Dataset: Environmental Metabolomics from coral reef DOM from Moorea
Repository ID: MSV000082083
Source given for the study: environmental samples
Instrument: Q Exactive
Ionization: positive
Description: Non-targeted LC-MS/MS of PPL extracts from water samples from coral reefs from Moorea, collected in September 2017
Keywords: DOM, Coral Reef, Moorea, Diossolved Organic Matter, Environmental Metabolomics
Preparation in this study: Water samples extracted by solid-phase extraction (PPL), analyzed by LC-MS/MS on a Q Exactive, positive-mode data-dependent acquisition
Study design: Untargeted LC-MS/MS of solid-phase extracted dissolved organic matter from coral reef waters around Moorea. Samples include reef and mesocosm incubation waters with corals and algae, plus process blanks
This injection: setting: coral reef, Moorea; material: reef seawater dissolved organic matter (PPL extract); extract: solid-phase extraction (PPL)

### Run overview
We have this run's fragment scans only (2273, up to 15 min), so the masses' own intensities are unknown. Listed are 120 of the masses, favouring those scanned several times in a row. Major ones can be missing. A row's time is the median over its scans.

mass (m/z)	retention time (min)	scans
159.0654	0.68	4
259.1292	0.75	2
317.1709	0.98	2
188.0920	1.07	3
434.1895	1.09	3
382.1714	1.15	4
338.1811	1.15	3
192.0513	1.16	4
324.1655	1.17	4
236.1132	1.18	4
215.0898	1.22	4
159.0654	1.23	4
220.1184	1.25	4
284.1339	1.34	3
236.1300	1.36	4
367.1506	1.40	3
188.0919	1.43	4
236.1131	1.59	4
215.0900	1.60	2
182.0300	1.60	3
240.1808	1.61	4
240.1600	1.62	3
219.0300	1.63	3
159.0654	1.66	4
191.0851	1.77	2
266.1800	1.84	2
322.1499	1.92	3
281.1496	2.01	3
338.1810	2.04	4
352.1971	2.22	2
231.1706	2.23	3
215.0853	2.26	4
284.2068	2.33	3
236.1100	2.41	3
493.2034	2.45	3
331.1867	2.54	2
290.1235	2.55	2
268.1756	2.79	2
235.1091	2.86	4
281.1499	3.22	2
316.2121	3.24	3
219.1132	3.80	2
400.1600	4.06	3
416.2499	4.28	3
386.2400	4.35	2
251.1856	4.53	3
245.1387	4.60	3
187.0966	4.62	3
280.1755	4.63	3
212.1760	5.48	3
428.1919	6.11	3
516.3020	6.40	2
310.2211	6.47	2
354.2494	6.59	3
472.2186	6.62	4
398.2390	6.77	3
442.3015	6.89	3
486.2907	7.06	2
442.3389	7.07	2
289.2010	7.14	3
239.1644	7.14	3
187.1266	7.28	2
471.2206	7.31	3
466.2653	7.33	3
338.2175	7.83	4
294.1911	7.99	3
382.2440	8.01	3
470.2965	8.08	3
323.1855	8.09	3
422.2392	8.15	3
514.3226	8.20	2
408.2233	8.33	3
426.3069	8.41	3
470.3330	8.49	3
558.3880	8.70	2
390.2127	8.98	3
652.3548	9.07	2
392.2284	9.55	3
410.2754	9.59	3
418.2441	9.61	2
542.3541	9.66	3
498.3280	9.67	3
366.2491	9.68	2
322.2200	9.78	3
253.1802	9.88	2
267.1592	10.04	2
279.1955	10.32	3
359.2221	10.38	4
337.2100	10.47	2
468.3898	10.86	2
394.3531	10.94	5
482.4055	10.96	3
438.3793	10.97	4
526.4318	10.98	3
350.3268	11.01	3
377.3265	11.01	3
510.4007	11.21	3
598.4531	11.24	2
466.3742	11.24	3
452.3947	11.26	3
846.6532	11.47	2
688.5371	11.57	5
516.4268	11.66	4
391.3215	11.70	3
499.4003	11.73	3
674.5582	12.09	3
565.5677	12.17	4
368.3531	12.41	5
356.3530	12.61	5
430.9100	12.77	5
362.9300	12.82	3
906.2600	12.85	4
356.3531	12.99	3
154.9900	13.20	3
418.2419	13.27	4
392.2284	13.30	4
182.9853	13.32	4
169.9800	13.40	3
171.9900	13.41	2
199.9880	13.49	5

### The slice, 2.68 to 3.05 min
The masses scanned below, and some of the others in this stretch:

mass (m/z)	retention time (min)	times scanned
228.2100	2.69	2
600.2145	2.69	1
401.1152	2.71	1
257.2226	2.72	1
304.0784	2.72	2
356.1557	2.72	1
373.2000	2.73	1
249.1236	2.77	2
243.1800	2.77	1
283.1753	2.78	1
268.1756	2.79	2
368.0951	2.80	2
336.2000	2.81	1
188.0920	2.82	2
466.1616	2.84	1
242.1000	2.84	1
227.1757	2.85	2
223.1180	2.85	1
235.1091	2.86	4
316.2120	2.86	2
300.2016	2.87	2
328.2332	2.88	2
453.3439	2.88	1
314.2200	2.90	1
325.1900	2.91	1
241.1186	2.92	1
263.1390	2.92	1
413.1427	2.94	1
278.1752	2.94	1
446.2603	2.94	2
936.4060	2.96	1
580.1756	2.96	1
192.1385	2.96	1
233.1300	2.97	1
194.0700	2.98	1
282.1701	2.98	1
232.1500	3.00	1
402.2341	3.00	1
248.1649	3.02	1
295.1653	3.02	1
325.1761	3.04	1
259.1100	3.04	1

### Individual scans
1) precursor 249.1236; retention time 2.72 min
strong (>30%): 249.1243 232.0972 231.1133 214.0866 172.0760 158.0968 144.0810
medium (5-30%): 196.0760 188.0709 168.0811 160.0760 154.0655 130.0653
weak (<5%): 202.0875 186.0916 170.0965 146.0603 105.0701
Ion formula C13H17N2O3+; adduct and structure open. Estimated probability 0.94.
Annotated peaks:
  249.1243: C13H17N2O3+ (precursor)
  232.0972: C13H14NO3+
  231.1133: C13H15N2O2+
  214.0866: C13H12NO2+
  196.0760: C13H10NO+
  188.0709: C11H10NO2+
  186.0916: C12H12NO+
  172.0760: C11H10NO+
  168.0811: C12H10N+
  160.0760: C10H10NO+
  158.0968: C11H12N+
  154.0655: C11H8N+
  144.0810: C10H10N+
  130.0653: C9H8N+
Structure candidates for C13H16N2O3 [M+H]+, most likely first:
  2-amino-3-[2-(2-hydroxyethyl)-1H-indol-3-yl]propanoic acid, NC(Cc1c(CCO)[nH]c2ccccc12)C(=O)O: 0.20
  none of these: 0.80

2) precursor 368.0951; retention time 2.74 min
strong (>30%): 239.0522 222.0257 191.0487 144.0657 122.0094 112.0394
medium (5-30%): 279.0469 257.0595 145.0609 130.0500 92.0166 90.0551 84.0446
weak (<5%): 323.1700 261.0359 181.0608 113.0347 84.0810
Ion C12H22N3O6S2+, likely [M+H]+ of C12H21N3O6S2; structure open. Estimated probability 0.91.
Annotated peaks:
  279.0469: C9H15N2O4S2+
  261.0359: C9H13N2O3S2+
  257.0595: C10H13N2O4S+
  239.0522: C7H15N2O3S2+
  222.0257: C7H12NO3S2+
  191.0487: C6H11N2O3S+
  145.0609: C5H9N2O3+
  144.0657: C6H10NO3+
  130.0500: C5H8NO3+
  112.0394: C5H6NO2+
  92.0166: C2H6NOS+
  90.0551: C3H8NO2+
  84.0446: C4H6NO+

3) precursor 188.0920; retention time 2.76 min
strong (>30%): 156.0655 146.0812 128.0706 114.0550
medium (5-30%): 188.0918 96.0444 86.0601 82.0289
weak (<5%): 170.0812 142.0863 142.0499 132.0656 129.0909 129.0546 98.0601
Ion C8H14NO4+, likely [M+H]+ of C8H13NO4; structure open. Estimated probability 0.89.
Annotated peaks:
  188.0918: C8H14NO4+ (precursor)
  156.0655: C7H10NO3+
  146.0812: C6H12NO3+
  128.0706: C6H10NO2+
  114.0550: C5H8NO2+
  96.0444: C5H6NO+
  86.0601: C4H8NO+
  82.0289: C4H4NO+
Structure candidates for C8H13NO4 [M+H]+, most likely first:
  methyl (2S,4R)-1-acetyl-4-hydroxypyrrolidine-2-carboxylate, COC(=O)C1CC(O)CN1C(C)=O: 0.09
  methyl (Z)-2-acetamido-4-methoxybut-2-enoate, COCC=C(NC(C)=O)C(=O)OC: 0.06
  none of these: 0.85

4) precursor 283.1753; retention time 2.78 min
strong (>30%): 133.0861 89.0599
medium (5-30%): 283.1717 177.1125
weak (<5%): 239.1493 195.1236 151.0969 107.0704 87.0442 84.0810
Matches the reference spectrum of Hexaethylene glycol. Formula C12H26O7, ion [M+H]+, structure OCCOCCOCCOCCOCCOCCO. Compound class: Organooxygen compounds.
Annotated peaks:
  239.1493: C10H23O6+
  195.1236: C8H19O5+ (*OCCOCCOCCOCCO)
  177.1125: C8H17O4+ (*CCOCCOCCOCCO)
  151.0969: C6H15O4+ (*OCCOCCOCCO)
  133.0861: C6H13O3+ (*CCOCCOCCO)
  89.0599: C4H9O2+ (*CCOCCO)
  87.0442: C4H7O2+

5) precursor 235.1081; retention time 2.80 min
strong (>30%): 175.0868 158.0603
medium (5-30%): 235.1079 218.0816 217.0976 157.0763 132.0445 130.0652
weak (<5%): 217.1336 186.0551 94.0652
Ion C12H15N2O3+, likely [M+H]+ of C12H14N2O3; structure open. Estimated probability 0.93.
Annotated peaks:
  235.1079: C12H15N2O3+ (precursor)
  218.0816: C12H12NO3+
  217.0976: C12H13N2O2+
  175.0868: C10H11N2O+
  158.0603: C10H8NO+
  157.0763: C10H9N2+
  132.0445: C8H6NO+
  130.0652: C9H8N+
Structure candidates for C12H14N2O3 [M+H]+, most likely first:
  COC(=O)C(N)CC1C(=O)Nc2ccccc21 (in silico): 0.15
  COC(=O)CC1c2ccccc2NC(=O)C1N: 0.05
  COC(=O)C1CC2c3ccccc3NOC2N1: 0.05
  COC(=O)C1CC2(O)c3ccccc3NC2N1: 0.05
  none of these: 0.70

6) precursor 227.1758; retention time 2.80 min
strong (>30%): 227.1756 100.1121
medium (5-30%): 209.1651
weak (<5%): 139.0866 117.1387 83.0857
Ion formula C12H23N2O2+; adduct and structure open. Estimated probability 1.00.
Annotated peaks:
  227.1756: C12H23N2O2+ (precursor)
  209.1651: C12H21N2O+
  100.1121: C6H14N+
  83.0857: C6H11+

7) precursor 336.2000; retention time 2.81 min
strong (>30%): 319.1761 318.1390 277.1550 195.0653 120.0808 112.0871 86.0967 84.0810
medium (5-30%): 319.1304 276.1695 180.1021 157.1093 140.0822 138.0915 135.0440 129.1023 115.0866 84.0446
Ion formula probably C13H31NNaO7+. This ion alone may not settle the call.

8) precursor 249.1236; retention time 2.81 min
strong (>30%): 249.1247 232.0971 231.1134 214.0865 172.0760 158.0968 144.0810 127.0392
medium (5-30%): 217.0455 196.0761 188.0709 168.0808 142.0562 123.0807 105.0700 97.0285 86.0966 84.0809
Ion C13H17N2O3+, likely [M+H]+ of C13H16N2O3; structure open. Estimated probability 0.77.
Annotated peaks:
  249.1247: C13H17N2O3+ (precursor)
  232.0971: C13H14NO3+
  231.1134: C13H15N2O2+
  214.0865: C13H12NO2+
  196.0761: C13H10NO+
  188.0709: C11H10NO2+
  172.0760: C11H10NO+
  168.0808: C12H10N+
  158.0968: C11H12N+
  144.0810: C10H10N+
  127.0392: C6H7O3+
  123.0807: C8H11O+
  105.0700: C8H9+
  97.0285: C5H5O2+
  86.0966: C5H12N+
  84.0809: C5H10N+
Structure candidates for C13H16N2O3 [M+H]+, most likely first:
  2-amino-3-[2-(2-hydroxyethyl)-1H-indol-3-yl]propanoic acid, NC(Cc1c(CCO)[nH]c2ccccc12)C(=O)O: 0.19
  NC(CC12OCCC1Nc1ccccc12)C(=O)O: 0.03
  NC(CC12CCOC1Nc1ccccc12)C(=O)O: 0.03
  none of these: 0.75

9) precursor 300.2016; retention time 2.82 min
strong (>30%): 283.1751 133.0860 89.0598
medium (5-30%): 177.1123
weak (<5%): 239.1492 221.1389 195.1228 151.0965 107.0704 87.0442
C12H26O7, seen as [M+NH4]+; assigned to Hexaethylene glycol, OCCOCCOCCOCCOCCOCCO. Estimated probability 0.95. Class: Organooxygen compounds.
Annotated peaks:
  283.1751: C12H27O7+
  133.0860: C6H13O3+ (*CCOCCOCCO)
  89.0598: C4H9O2+ (*CCOCCO)
Structure candidates for C12H26O7 [M+NH4]+, most likely first:
  Hexaethylene glycol, OCCOCCOCCOCCOCCOCCO: 0.95
  none of these: 0.05

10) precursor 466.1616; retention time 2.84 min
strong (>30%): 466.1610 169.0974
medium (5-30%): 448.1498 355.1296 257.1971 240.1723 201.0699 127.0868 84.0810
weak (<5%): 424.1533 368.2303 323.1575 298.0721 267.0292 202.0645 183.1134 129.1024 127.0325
Level 4: C24H23N3O7 | [M+H]+.
Annotated peaks:
  466.1610: C24H24N3O7+ (precursor)
  448.1498: C24H22N3O6+
  355.1296: C19H19N2O5+
  298.0721: C16H12NO5+
  202.0645: C15H8N+
  201.0699: C16H9+
  183.1134: C9H15N2O2+
  169.0974: C8H13N2O2+
  129.1024: C6H13N2O+
  127.0868: C6H11N2O+
  84.0810: C5H10N+

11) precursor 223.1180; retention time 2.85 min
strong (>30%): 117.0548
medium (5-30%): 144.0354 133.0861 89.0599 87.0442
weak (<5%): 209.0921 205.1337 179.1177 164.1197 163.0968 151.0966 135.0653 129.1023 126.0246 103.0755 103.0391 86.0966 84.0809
Ion C9H19O6+, likely [M+H]+ of C9H18O6; structure open. Estimated probability 0.98. Class: Carboxylic acids and derivatives.
Annotated peaks:
  133.0861: C6H13O3+
  117.0548: C5H9O3+
  89.0599: C4H9O2+
  87.0442: C4H7O2+
Structure candidates for C9H18O6 [M+H]+, most likely first:
  methyl 2-[2-[2-(2-hydroxyethoxy)ethoxy]ethoxy]acetate, COC(=O)COCCOCCOCCO: 0.22
  2-[2-(2-hydroxyethoxy)ethoxy]ethyl 2-methoxyacetate, COCC(=O)OCCOCCOCCO: 0.12
  none of these: 0.66

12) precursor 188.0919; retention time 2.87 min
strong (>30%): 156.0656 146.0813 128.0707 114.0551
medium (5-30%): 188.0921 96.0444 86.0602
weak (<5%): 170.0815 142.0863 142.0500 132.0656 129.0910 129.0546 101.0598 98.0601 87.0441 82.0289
Ion C8H14NO4+, likely [M+H]+ of C8H13NO4; structure open. Estimated probability 0.89.
Annotated peaks:
  188.0921: C8H14NO4+ (precursor)
  156.0656: C7H10NO3+
  146.0813: C6H12NO3+
  129.0546: C6H9O3+
  128.0707: C6H10NO2+
  114.0551: C5H8NO2+
  96.0444: C5H6NO+
  86.0602: C4H8NO+
  82.0289: C4H4NO+
Structure candidates for C8H13NO4 [M+H]+, most likely first:
  methyl (2S,4R)-1-acetyl-4-hydroxypyrrolidine-2-carboxylate, COC(=O)C1CC(O)CN1C(C)=O: 0.09
  methyl (Z)-2-acetamido-4-methoxybut-2-enoate, COCC=C(NC(C)=O)C(=O)OC: 0.06
  none of these: 0.85

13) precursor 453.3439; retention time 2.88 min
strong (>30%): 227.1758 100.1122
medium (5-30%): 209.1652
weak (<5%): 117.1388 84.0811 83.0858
Ion formula C24H45N4O4+; adduct and structure open. Estimated probability 0.91.
Annotated peaks:
  227.1758: C12H23N2O2+
  209.1652: C12H21N2O+
  100.1122: C6H14N+

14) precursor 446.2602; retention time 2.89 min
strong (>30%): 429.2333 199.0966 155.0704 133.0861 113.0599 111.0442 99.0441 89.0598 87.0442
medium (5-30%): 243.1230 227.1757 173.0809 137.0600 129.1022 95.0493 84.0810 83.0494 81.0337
Ion C18H40NO11+, likely [M+NH4]+ of C18H36O11; structure open. Estimated probability 0.98.
Annotated peaks:
  429.2333: C18H37O11+
  243.1230: C12H19O5+
  199.0966: C10H15O4+
  173.0809: C8H13O4+
  155.0704: C8H11O3+
  137.0600: C8H9O2+
  133.0861: C6H13O3+
  113.0599: C6H9O2+
  111.0442: C6H7O2+
  99.0441: C5H7O2+
  95.0493: C6H7O+
  89.0598: C4H9O2+
  87.0442: C4H7O2+
  83.0494: C5H7O+
  81.0337: C5H5O+

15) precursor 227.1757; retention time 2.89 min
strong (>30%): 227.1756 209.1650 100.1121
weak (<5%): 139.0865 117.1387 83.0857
Ion formula C12H23N2O2+; adduct and structure open. Estimated probability 1.00.
Annotated peaks:
  227.1756: C12H23N2O2+ (precursor)
  209.1650: C12H21N2O+
  100.1121: C6H14N+
  83.0857: C6H11+

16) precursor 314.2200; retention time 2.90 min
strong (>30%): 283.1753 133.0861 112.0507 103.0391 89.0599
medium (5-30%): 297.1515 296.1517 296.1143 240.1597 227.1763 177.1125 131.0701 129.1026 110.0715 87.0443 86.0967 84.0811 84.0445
By mass alone: 129.1026 C6H13N2O+, 112.0507 C4H6N3O+, 110.0715 C5H8N3+, 103.0391 C4H7O3+, 89.0599 C4H9O2+, 87.0443 C4H7O2+, 86.0967 C5H12N+, 84.0811 C5H10N+, 84.0445 C4H6NO+. Commonly read as 89.0599 (polyethylene glycol unit), 86.0967 (leucine or isoleucine immonium), 84.0811 (lysine or pipecolate immonium), though other structures fit.

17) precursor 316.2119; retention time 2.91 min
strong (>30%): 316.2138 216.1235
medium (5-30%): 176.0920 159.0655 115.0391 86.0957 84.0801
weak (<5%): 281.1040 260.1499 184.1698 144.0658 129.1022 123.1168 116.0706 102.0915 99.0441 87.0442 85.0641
[M+H]+ of C16H29NO5; best candidate, uncertain: COC(=O)CCC(=O)OCCN1C(C)(C)CC(O)CC1(C)C. Estimated probability 0.65.
Annotated peaks:
  316.2138: C16H30NO5+ (precursor)
  216.1235: C10H18NO4+
  176.0920: C7H14NO4+
  159.0655: C7H11O4+
  115.0391: C5H7O3+
  102.0915: C5H12NO+
  99.0441: C5H7O2+
  86.0957: C5H12N+
  85.0641: C5H9O+
  84.0801: C5H10N+
Structure candidates for C16H29NO5 [M+H]+, most likely first:
  COC(=O)CCC(=O)OCCN1C(C)(C)CC(O)CC1(C)C: 0.65
  C=C(CC(=O)OC)OOCCN1C(C)(C)CC(O)CC1(C)C: 0.06
  COC(=O)CCC(=O)OCCN1C(C)(C)CCC(O)C1(C)C: 0.03
  none of these: 0.26

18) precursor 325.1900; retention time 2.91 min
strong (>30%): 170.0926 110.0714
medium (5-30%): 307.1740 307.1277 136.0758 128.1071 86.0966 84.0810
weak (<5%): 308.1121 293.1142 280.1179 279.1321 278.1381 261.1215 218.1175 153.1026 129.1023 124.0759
By mass alone: 136.0758 C8H10NO+, 128.1071 C7H14NO+, 110.0714 C5H8N3+, 86.0966 C5H12N+, 84.0810 C5H10N+. Commonly read as 110.0714 (histidine immonium), though other structures fit.

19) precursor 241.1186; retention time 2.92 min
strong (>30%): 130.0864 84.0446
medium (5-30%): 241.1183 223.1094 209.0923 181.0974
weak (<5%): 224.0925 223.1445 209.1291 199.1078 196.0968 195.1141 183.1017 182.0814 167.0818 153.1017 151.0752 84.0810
Level 3: related to the [M+H]+ ion of PyroGlu-Pro, O=C1CCC(C(=O)N2CCCC2C(=O)O)N1, with +CH2 (+14.0157 Da). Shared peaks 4, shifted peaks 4. That gives C11H16N2O4 ([M+H]+). The formula is firmer than the structure.
Annotated peaks:
  241.1183: C11H17N2O4+ (precursor)
  224.0925: C11H14NO4+
  209.0923: C10H13N2O3+
  181.0974: C9H13N2O2+
  130.0864: C6H12NO2+
  84.0810: C5H10N+
  84.0446: C4H6NO+

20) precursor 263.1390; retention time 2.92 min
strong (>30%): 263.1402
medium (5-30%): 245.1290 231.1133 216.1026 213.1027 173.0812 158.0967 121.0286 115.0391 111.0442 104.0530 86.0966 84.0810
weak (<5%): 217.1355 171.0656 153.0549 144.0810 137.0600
Ion formula C14H19N2O3+; adduct and structure open. Estimated probability 1.00.
Annotated peaks:
  263.1402: C14H19N2O3+ (precursor)
  245.1290: C14H17N2O2+
  231.1133: C13H15N2O2+
  216.1026: C13H14NO2+
  213.1027: C13H13N2O+
  158.0967: C11H12N+
  153.0549: C8H9O3+
  144.0810: C10H10N+
  137.0600: C8H9O2+
  121.0286: C7H5O2+
  115.0391: C5H7O3+
  111.0442: C6H7O2+
  86.0966: C5H12N+
  84.0810: C5H10N+

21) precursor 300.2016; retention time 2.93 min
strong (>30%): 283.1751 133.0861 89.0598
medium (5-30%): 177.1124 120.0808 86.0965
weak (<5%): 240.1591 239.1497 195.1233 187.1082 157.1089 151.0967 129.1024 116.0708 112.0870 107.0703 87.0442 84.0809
C12H26O7, seen as [M+NH4]+; assigned to Hexaethylene glycol, OCCOCCOCCOCCOCCOCCO. Estimated probability 0.93. Class: Organooxygen compounds.
Annotated peaks:
  283.1751: C12H27O7+
  195.1233: C8H19O5+ (*OCCOCCOCCOCCO)
  133.0861: C6H13O3+ (*CCOCCOCCO)
  89.0598: C4H9O2+ (*CCOCCO)
Structure candidates for C12H26O7 [M+NH4]+, most likely first:
  Hexaethylene glycol, OCCOCCOCCOCCOCCOCCO: 0.93
  none of these: 0.07

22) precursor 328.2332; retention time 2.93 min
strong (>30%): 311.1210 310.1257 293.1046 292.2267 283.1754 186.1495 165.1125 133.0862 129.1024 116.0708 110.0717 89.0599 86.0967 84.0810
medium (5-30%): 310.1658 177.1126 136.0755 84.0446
Ion formula probably C14H34NO7+. This scan alone may not settle the call. Estimated probability 0.79.
Annotated peaks:
  283.1754: C12H27O7+
  177.1126: C8H17O4+
  165.1125: C7H17O4+
  133.0862: C6H13O3+
  89.0599: C4H9O2+

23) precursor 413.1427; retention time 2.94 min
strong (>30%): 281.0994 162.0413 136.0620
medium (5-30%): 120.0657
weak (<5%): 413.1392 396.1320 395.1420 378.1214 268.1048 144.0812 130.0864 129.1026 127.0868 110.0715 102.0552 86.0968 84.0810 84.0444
C15H20N6O8, [M+H]+: N6-Threonylcarbamoyladenosine or an isomer (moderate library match). CC(O)C(NC(=O)Nc1ncnc2c1ncn2C1OC(CO)C(O)C1O)C(=O)O. (Nucleosides, nucleotides, and analogues / Purine nucleosides).
Annotated peaks:
  413.1392: C15H21N6O8+ (precursor)
  281.0994: C10H13N6O4+
  162.0413: C6H4N5O+
  136.0620: C5H6N5+
  120.0657: C4H10NO3+
  102.0552: C4H8NO2+

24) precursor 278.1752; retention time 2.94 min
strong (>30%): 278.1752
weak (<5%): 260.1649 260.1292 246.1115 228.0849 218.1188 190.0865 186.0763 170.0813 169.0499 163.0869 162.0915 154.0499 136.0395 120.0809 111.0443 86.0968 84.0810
Ion formula C16H24NO3+; adduct and structure open. Estimated probability 0.98.
Annotated peaks:
  278.1752: C16H24NO3+ (precursor)
  260.1649: C16H22NO2+
  218.1188: C13H16NO2+
  190.0865: C11H12NO2+
  170.0813: C8H12NO3+
  162.0915: C10H12NO+
  154.0499: C7H8NO3+
  136.0395: C7H6NO2+
  120.0809: C8H10N+
  111.0443: C6H7O2+
  86.0968: C5H12N+
  84.0810: C5H10N+

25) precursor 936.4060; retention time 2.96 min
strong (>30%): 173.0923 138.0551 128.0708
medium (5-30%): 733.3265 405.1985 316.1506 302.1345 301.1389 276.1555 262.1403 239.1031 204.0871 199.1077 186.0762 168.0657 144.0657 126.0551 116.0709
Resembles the [M+H]+ spectrum of (NAG)(anNAM)-AemG (CC(=O)NC1C(OC2C3COC(O3)C(NC(C)=O)C2OC(C)C(=O)NC(C)C(=O)NC(CCC(=O)NC(CCCC(N)C(=O)O)C(=O)NCC(=O)O)C(=O)O)OC(CO)C(O)C1O, m/z 908.3731); the precursor differs by +C2H4. (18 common, 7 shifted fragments) Likely C38H61N7O20, observed as [M+H]+. Treat the relationship as a lead only.
Annotated peaks:
  733.3265: C30H49N6O15+
  405.1985: C16H29N4O8+
  302.1345: C12H20N3O6+
  301.1389: C13H21N2O6+
  276.1555: C11H22N3O5+
  239.1031: C11H15N2O4+
  204.0871: C8H14NO5+
  186.0762: C8H12NO4+
  173.0923: C7H13N2O3+
  168.0657: C8H10NO3+
  144.0657: C6H10NO3+
  138.0551: C7H8NO2+
  128.0708: C6H10NO2+
  126.0551: C6H8NO2+
  116.0709: C5H10NO2+

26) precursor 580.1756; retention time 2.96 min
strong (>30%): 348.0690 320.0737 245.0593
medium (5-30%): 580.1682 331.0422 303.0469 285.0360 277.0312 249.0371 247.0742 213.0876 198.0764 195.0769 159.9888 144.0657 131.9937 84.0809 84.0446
By mass alone: 144.0657 C6H10NO3+, 84.0809 C5H10N+, 84.0446 C4H6NO+.

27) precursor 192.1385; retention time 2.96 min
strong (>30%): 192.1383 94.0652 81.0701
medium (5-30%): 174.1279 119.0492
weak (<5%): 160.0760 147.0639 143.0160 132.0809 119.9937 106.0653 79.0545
Ion C12H18NO+, likely [M+H]+ of C12H17NO; structure open. Estimated probability 0.97.
Annotated peaks:
  192.1383: C12H18NO+ (precursor)
  174.1279: C12H16N+
  119.0492: C8H7O+
  94.0652: C6H8N+
  81.0701: C6H9+

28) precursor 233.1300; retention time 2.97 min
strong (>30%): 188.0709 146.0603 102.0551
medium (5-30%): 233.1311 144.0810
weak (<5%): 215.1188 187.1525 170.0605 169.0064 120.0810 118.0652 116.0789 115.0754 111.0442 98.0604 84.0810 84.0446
Neutral losses: C2H7N to 188.0709. By mass alone: 144.0810 C10H10N+, 102.0551 C4H8NO2+.

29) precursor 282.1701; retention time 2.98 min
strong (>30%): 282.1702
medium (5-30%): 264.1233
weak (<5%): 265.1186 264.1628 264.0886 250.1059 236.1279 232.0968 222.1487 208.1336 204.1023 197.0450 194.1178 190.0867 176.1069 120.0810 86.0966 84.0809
Ion C15H24NO4+, likely [M+H]+ of C15H23NO4; structure open.

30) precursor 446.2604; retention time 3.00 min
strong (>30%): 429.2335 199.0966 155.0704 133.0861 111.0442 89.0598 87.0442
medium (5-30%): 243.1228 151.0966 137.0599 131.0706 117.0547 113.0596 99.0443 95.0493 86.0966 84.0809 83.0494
Ion C18H40NO11+, likely [M+NH4]+ of C18H36O11; structure open. Estimated probability 0.98. Class: Organooxygen compounds.
Annotated peaks:
  429.2335: C18H37O11+
  243.1228: C12H19O5+
  199.0966: C10H15O4+
  155.0704: C8H11O3+
  151.0966: C6H15O4+
  137.0599: C8H9O2+
  133.0861: C6H13O3+
  131.0706: C6H11O3+
  117.0547: C5H9O3+
  113.0596: C6H9O2+
  111.0442: C6H7O2+
  99.0443: C5H7O2+
  95.0493: C6H7O+
  89.0598: C4H9O2+
  87.0442: C4H7O2+
  83.0494: C5H7O+

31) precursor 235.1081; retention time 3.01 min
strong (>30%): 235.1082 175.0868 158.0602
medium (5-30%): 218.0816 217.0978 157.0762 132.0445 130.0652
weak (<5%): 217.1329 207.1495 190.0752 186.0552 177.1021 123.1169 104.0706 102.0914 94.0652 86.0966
Ion C12H15N2O3+, likely [M+H]+ of C12H14N2O3; structure open. Estimated probability 0.92.
Annotated peaks:
  235.1082: C12H15N2O3+ (precursor)
  218.0816: C12H12NO3+
  217.0978: C12H13N2O2+
  175.0868: C10H11N2O+
  158.0602: C10H8NO+
  157.0762: C10H9N2+
  132.0445: C8H6NO+
  130.0652: C9H8N+
Structure candidates for C12H14N2O3 [M+H]+, most likely first:
  COC(=O)C(N)CC1C(=O)Nc2ccccc21 (in silico): 0.15
  COC(=O)CC1c2ccccc2NC(=O)C1N: 0.05
  COC(=O)C1CC2c3ccccc3NOC2N1: 0.05
  COC(=O)C1CC2(O)c3ccccc3NC2N1: 0.05
  none of these: 0.70

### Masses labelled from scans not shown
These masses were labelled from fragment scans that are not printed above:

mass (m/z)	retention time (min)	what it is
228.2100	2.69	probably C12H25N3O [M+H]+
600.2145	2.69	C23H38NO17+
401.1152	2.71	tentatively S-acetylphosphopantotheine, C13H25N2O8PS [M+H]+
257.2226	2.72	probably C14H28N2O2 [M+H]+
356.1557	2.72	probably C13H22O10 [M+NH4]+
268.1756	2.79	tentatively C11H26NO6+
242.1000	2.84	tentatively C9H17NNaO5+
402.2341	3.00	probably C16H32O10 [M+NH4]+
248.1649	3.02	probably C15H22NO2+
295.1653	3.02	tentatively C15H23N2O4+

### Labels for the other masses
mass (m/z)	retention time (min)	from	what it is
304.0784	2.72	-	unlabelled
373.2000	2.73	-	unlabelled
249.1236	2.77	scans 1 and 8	probably C13H16N2O3 [M+H]+
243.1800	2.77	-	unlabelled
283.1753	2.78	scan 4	putatively Hexaethylene glycol, C12H26O7 [M+H]+, usually a lab contaminant
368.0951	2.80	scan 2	probably C12H21N3O6S2 [M+H]+
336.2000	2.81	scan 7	tentatively C13H31NNaO7+
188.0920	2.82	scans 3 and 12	probably C8H13NO4 [M+H]+
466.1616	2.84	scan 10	probably C24H23N3O7 [M+H]+
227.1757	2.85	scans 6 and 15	C12H23N2O2+
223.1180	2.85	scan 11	probably C9H18O6 [M+H]+
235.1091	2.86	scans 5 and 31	probably C12H14N2O3 [M+H]+
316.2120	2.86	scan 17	tentatively COC(=O)CCC(=O)OCCN1C(C)(C)CC(O)CC1(C)C, C16H29NO5 [M+H]+, usually a lab contaminant
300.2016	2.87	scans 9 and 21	Hexaethylene glycol, C12H26O7 [M+NH4]+, usually a lab contaminant
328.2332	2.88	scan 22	tentatively C14H34NO7+
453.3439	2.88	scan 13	C24H45N4O4+
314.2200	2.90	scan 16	unlabelled
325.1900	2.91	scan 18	unlabelled
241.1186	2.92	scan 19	probably C11H16N2O4 [M+H]+
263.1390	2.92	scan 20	C14H19N2O3+
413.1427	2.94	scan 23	tentatively N6-Threonylcarbamoyladenosine or an isomer, C15H20N6O8 [M+H]+
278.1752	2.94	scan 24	C16H24NO3+
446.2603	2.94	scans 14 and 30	probably C18H36O11 [M+NH4]+
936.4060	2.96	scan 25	probably C38H61N7O20 [M+H]+
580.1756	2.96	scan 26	unlabelled
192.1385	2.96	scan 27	probably C12H17NO [M+H]+
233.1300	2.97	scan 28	unlabelled
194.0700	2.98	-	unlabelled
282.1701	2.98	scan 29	probably C15H23NO4 [M+H]+
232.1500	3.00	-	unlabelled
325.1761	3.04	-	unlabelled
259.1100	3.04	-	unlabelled